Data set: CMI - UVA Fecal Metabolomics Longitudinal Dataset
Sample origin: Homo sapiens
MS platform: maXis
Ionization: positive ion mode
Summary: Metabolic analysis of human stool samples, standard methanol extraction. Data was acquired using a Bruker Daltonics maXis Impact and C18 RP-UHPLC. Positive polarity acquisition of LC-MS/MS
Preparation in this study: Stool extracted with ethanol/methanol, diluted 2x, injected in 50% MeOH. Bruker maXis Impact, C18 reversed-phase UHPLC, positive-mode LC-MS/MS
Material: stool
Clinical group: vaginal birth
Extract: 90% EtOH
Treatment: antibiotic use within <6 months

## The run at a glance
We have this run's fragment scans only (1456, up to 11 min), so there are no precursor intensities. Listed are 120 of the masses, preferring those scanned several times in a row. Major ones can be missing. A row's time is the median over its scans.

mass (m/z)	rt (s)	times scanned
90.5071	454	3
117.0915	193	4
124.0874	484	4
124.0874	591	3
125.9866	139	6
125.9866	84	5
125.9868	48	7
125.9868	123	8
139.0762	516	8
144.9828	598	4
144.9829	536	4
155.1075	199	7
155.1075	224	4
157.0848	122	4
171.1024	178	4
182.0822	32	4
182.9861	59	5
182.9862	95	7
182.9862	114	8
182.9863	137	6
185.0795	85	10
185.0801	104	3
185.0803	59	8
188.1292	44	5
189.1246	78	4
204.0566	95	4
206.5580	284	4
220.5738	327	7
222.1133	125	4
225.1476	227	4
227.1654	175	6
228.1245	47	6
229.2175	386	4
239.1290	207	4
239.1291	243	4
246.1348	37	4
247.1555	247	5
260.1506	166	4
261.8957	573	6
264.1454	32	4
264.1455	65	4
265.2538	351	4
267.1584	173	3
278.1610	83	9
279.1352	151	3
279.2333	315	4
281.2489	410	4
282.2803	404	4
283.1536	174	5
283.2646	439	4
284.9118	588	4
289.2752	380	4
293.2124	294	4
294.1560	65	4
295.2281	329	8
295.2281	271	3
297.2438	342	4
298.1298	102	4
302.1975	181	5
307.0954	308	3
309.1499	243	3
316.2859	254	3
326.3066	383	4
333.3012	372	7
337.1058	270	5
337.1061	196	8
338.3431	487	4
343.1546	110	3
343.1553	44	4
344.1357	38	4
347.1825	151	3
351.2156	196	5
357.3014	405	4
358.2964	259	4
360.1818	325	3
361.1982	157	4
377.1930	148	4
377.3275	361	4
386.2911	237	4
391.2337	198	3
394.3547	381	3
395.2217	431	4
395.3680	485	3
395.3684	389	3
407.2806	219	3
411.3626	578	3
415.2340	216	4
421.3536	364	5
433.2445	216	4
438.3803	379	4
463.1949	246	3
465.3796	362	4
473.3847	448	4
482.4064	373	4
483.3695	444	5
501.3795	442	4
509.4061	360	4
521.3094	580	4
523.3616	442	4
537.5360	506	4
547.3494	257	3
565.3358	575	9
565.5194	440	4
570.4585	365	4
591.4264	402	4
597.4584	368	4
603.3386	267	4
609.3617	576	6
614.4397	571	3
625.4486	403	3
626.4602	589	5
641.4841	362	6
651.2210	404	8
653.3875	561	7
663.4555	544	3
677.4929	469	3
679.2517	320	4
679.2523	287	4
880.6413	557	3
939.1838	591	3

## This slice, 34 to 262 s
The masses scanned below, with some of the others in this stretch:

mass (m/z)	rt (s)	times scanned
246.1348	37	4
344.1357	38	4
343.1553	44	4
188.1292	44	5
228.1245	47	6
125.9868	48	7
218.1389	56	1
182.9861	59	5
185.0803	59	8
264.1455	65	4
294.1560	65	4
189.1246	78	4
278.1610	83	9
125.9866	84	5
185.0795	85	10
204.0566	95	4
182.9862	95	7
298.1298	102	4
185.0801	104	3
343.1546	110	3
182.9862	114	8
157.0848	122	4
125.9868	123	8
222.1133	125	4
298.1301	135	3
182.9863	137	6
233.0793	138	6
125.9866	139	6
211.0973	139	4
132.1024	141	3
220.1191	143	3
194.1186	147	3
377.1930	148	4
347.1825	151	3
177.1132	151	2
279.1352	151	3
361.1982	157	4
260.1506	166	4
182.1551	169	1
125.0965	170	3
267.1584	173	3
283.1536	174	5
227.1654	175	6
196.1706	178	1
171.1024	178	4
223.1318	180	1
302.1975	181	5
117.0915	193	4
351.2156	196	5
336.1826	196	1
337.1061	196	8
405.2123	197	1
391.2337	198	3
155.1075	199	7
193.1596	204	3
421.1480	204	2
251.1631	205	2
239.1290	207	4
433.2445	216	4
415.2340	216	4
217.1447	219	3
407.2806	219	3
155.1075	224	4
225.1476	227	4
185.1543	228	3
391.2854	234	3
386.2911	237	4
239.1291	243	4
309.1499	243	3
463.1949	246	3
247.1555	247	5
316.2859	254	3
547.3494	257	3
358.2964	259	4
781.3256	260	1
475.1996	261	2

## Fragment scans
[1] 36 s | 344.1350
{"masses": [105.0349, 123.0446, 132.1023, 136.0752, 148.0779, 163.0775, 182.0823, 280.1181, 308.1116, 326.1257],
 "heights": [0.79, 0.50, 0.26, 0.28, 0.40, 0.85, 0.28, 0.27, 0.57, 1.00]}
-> Neutral losses: CH2O2 + H2O to 280.1181, C6H10O5 to 182.0823. The ion is C15H22NO8+. A better scan would help confirm this.

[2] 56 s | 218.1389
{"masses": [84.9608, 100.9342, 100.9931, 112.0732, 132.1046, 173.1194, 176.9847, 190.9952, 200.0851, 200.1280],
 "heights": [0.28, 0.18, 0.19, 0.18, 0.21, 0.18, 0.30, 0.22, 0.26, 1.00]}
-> Neutral losses: H2O to 200.1280. Tentative composition C10H20NO4+. A better scan would help confirm this. Much of the strong signal is not assigned to this ion.

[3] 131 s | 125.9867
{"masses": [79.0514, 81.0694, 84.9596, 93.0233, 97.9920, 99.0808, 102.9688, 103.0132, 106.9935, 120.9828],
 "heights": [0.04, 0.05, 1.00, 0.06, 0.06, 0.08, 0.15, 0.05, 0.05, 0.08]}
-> Likely calcium adduct ion: CaC3H4NO2+.

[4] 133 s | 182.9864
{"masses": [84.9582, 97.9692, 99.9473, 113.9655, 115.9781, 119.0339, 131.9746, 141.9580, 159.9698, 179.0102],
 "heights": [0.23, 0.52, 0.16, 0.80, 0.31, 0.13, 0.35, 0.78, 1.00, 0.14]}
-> Likely inorganic or metal-containing ion.

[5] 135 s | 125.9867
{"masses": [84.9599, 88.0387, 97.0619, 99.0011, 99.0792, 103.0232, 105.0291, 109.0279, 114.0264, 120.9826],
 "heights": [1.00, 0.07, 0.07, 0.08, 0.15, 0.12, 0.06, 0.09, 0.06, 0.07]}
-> Likely inorganic or metal-containing ion.

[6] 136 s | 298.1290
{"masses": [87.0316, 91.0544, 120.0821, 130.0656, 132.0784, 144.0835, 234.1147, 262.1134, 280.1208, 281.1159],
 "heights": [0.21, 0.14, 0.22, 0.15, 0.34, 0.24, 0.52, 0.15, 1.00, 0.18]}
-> Tentative composition C14H20NO6+.

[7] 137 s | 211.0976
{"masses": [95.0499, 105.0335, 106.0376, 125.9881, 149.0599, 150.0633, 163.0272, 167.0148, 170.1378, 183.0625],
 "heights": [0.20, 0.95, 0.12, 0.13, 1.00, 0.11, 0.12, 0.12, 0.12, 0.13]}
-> Likely formula C11H14O4 ([M+H]+, ion C11H15O4+).
Chance of each structure for C11H14O4 [M+H]+: 2-(2-Hydroxyethoxy)ethyl benzoate, O=C(OCCOCCO)c1ccccc1, p=0.31 | 2-(methoxymethoxy)ethyl benzoate, COCOCCOC(=O)c1ccccc1, p=0.05 | something else, p=0.64

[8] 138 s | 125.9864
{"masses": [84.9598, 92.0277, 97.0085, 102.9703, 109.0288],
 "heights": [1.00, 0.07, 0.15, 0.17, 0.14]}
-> Likely inorganic or metal-containing ion.

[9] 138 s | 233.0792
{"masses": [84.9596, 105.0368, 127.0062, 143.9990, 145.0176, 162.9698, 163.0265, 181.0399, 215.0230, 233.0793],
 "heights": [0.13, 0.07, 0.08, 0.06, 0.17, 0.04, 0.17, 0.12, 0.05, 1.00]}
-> The ion is C11H14NaO4+. Another ion of the same compound would help confirm this.

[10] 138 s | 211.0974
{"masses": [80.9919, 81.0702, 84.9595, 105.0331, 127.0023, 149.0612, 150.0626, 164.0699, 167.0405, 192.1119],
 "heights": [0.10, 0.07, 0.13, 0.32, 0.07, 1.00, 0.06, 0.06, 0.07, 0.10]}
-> Tentative composition C11H15O4+. Much of the strong signal is not assigned to this ion.

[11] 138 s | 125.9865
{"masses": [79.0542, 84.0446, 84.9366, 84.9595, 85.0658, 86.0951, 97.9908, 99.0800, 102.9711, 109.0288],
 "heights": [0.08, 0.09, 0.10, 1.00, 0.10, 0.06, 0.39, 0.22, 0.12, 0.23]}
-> Likely inorganic or metal-containing ion.

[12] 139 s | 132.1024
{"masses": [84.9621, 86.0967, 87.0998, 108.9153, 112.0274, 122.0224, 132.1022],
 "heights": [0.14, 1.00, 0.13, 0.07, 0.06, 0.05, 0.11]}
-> Neutral losses: CH2O2 to 86.0967. [M+H]+ of C6H13NO2; a weak lead is Leucine, CC(C)CC(N)C(=O)O or something close to it. Likely class: Carboxylic acids and derivatives.

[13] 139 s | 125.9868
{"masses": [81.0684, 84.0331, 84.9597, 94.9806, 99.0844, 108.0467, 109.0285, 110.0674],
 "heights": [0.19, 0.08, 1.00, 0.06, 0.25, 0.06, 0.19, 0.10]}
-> Likely inorganic or metal-containing ion.

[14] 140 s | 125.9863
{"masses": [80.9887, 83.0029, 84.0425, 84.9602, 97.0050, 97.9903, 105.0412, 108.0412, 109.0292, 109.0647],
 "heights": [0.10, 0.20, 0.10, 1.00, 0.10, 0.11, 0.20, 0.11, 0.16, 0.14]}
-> Likely inorganic or metal-containing ion. A better scan would help confirm this.

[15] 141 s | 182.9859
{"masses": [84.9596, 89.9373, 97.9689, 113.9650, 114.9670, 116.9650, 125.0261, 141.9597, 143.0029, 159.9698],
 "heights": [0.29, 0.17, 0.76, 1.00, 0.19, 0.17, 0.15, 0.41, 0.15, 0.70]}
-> Likely inorganic or metal-containing ion.

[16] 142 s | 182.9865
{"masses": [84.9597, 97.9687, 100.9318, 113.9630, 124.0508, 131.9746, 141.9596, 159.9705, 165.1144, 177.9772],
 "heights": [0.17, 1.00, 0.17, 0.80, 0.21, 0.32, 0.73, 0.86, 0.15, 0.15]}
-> Likely inorganic or metal-containing ion.

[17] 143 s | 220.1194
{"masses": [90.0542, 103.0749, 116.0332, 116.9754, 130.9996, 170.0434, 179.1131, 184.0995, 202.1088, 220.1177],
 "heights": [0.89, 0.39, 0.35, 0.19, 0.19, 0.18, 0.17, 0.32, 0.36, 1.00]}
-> Neutral losses: H2O to 202.1088. Tentative composition C9H18NO5+.

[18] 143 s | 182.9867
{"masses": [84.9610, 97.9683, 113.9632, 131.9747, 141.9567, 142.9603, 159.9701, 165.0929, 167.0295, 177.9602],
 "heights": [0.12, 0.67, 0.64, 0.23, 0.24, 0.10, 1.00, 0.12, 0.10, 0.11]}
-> Likely inorganic or metal-containing ion.

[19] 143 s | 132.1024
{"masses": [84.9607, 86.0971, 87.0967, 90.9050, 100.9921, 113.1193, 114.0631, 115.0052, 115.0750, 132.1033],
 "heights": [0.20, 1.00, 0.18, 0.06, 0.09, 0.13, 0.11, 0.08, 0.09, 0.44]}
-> Neutral losses: CH2O2 to 86.0971. Likely formula C6H13NO2 ([M+H]+, ion C6H14NO2+). Likely class: Carboxylic acids and derivatives. A better scan would help confirm this.
Chance of each structure for C6H13NO2 [M+H]+: Leucine, CC(C)CC(N)C(=O)O, p=0.44 | Isoleucine, CCC(C)C(N)C(=O)O, p=0.06 | something else, p=0.50

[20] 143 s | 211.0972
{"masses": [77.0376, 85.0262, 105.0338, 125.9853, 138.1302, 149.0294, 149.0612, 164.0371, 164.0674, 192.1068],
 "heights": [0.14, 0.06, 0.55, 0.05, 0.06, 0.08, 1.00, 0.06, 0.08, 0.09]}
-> Tentative composition C11H15O4+. Much of the strong signal is not assigned to this ion.

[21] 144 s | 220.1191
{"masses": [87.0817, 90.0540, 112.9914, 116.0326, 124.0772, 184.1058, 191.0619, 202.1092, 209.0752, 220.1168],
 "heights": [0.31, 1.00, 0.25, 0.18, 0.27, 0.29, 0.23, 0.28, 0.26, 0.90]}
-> Neutral losses: H2O to 202.1092. Formula: undetermined. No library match.

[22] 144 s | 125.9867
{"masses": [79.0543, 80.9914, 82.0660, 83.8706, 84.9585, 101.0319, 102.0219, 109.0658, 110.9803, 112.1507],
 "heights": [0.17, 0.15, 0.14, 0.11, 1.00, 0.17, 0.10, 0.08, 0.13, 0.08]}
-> Likely inorganic or metal-containing ion. A better scan would help confirm this.

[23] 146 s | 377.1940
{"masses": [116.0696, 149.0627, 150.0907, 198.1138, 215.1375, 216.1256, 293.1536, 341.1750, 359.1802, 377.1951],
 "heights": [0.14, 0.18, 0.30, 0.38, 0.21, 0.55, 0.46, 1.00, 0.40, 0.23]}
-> Tentative composition C16H29N2O8+. A better scan would help confirm this.

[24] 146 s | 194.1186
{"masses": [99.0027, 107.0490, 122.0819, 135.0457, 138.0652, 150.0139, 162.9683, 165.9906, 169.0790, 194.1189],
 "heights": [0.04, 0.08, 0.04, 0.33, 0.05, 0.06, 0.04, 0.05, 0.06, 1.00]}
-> Neutral losses: C3H9N to 135.0457. Tentative composition C11H16NO2+.

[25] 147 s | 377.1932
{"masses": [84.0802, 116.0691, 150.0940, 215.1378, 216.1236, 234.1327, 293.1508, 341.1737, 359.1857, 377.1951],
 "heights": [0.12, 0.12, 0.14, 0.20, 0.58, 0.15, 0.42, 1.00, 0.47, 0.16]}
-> Tentative composition C16H29N2O8+. A better scan would help confirm this.

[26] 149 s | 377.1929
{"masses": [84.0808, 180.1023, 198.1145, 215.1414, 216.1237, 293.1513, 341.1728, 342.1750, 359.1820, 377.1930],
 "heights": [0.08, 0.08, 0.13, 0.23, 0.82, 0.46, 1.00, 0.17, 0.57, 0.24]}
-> Neutral losses: H2O to 359.1820. Likely formula C16H28N2O8 ([M+H]+, ion C16H29N2O8+). Likely class: Carboxylic acids and derivatives.
Chance of each structure for C16H28N2O8 [M+H]+: CC(C)C(NCC(=O)C(O)C(O)C(O)CO)C(=O)N1CCCC1C(=O)O (in silico), p=0.09 | CC(C)C(NCC1(O)OC(CO)C(O)C1O)C(=O)N1CCCC1C(=O)O (in silico), p=0.05 | something else, p=0.86

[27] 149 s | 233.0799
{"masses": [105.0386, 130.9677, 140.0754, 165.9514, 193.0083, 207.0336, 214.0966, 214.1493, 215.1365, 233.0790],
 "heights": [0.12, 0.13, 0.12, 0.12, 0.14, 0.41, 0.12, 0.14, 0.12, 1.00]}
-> Formula: undetermined. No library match.

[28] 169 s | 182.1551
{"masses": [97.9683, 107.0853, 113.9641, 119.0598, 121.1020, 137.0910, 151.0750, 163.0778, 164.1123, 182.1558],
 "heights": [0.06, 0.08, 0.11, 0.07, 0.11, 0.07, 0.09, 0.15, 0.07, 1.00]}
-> Small ions: 121.1020 C9H13+. Formula: undetermined. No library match.

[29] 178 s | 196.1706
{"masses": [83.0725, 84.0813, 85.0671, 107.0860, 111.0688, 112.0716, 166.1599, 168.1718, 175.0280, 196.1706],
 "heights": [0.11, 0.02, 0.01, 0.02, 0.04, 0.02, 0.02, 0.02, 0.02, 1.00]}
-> Neutral losses: CH2O to 166.1599. Tentative composition C12H22NO+.

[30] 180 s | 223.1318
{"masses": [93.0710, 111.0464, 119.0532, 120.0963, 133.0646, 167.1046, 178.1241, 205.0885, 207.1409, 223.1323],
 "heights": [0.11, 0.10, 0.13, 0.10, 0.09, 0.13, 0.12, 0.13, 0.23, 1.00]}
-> Formula: undetermined. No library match.

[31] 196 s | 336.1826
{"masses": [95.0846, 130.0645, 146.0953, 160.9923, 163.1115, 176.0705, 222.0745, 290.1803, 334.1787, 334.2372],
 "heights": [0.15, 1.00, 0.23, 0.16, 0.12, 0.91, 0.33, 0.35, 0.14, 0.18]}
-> The ion is C18H26NO5+. A better scan would help confirm this.

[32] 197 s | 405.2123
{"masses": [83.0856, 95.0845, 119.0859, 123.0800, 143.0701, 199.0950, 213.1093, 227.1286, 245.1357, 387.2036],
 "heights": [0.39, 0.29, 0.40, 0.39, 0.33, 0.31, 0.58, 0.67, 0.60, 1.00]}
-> Small ions: 119.0859 C9H11+, 83.0856 C6H11+. Formula: undetermined. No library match.

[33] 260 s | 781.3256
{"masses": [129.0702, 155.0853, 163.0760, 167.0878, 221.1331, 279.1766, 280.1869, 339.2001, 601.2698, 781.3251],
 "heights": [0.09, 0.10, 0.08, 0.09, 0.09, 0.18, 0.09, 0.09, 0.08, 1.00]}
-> Small ions: 129.0702 C10H9+. Formula: undetermined. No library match.

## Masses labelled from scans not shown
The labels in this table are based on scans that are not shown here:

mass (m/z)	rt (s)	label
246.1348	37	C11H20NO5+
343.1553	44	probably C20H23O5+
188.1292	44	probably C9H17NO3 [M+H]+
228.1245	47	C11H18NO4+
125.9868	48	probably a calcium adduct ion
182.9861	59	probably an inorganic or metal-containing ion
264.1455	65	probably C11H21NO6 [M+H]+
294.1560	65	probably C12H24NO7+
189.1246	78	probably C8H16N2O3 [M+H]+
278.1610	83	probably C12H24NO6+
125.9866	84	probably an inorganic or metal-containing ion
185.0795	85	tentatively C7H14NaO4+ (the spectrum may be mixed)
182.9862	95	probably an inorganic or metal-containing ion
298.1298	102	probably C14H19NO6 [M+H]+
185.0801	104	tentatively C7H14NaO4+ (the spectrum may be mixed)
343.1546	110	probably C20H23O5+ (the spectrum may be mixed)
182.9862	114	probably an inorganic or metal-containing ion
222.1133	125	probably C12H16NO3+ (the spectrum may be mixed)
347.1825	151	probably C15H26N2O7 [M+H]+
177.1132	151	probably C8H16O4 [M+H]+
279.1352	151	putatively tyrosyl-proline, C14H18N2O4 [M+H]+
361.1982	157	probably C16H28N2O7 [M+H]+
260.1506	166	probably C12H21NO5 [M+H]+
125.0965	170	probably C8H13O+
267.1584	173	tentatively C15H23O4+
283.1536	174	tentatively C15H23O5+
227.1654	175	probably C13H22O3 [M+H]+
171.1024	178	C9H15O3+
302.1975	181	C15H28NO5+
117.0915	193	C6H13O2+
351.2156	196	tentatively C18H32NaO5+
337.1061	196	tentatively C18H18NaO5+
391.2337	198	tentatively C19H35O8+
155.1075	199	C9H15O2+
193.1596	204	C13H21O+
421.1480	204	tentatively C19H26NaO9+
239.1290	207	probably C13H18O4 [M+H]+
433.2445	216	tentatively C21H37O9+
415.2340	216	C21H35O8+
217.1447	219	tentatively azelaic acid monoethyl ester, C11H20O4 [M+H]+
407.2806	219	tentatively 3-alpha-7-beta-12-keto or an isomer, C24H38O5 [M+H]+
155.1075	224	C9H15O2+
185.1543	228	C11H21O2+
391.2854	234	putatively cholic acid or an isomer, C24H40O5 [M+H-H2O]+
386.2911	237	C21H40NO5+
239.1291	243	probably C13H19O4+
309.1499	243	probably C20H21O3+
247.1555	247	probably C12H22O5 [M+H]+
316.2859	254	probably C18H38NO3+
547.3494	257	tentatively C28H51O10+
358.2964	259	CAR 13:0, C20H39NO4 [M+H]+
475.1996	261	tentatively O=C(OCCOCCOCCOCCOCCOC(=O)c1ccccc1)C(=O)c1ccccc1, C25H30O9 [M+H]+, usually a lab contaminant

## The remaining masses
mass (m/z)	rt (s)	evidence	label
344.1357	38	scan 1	probably C15H22NO8+
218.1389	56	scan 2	tentatively C10H20NO4+ (the spectrum may be mixed)
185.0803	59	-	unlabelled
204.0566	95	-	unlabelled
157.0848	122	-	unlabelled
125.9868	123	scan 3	probably a calcium adduct ion
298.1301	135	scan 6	tentatively C14H20NO6+
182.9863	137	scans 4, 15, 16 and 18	probably an inorganic or metal-containing ion
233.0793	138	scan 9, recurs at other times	probably C11H14NaO4+ (perhaps background, or a peak's tail)
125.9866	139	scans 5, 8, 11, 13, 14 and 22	probably an inorganic or metal-containing ion
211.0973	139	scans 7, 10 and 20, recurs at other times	probably C11H14O4 [M+H]+ (perhaps background, or a peak's tail)
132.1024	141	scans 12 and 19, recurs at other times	tentatively Leucine or an isomer, C6H13NO2 [M+H]+ (perhaps background, or a peak's tail)
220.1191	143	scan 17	tentatively C9H18NO5+
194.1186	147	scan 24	tentatively C11H16NO2+
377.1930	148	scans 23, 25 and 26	probably C16H28N2O8 [M+H]+
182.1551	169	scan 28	unlabelled
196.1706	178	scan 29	tentatively C12H22NO+
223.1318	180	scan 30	unlabelled
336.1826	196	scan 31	probably C18H26NO5+
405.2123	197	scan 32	unlabelled
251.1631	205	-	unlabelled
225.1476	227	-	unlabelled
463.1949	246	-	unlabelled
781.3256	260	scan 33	unlabelled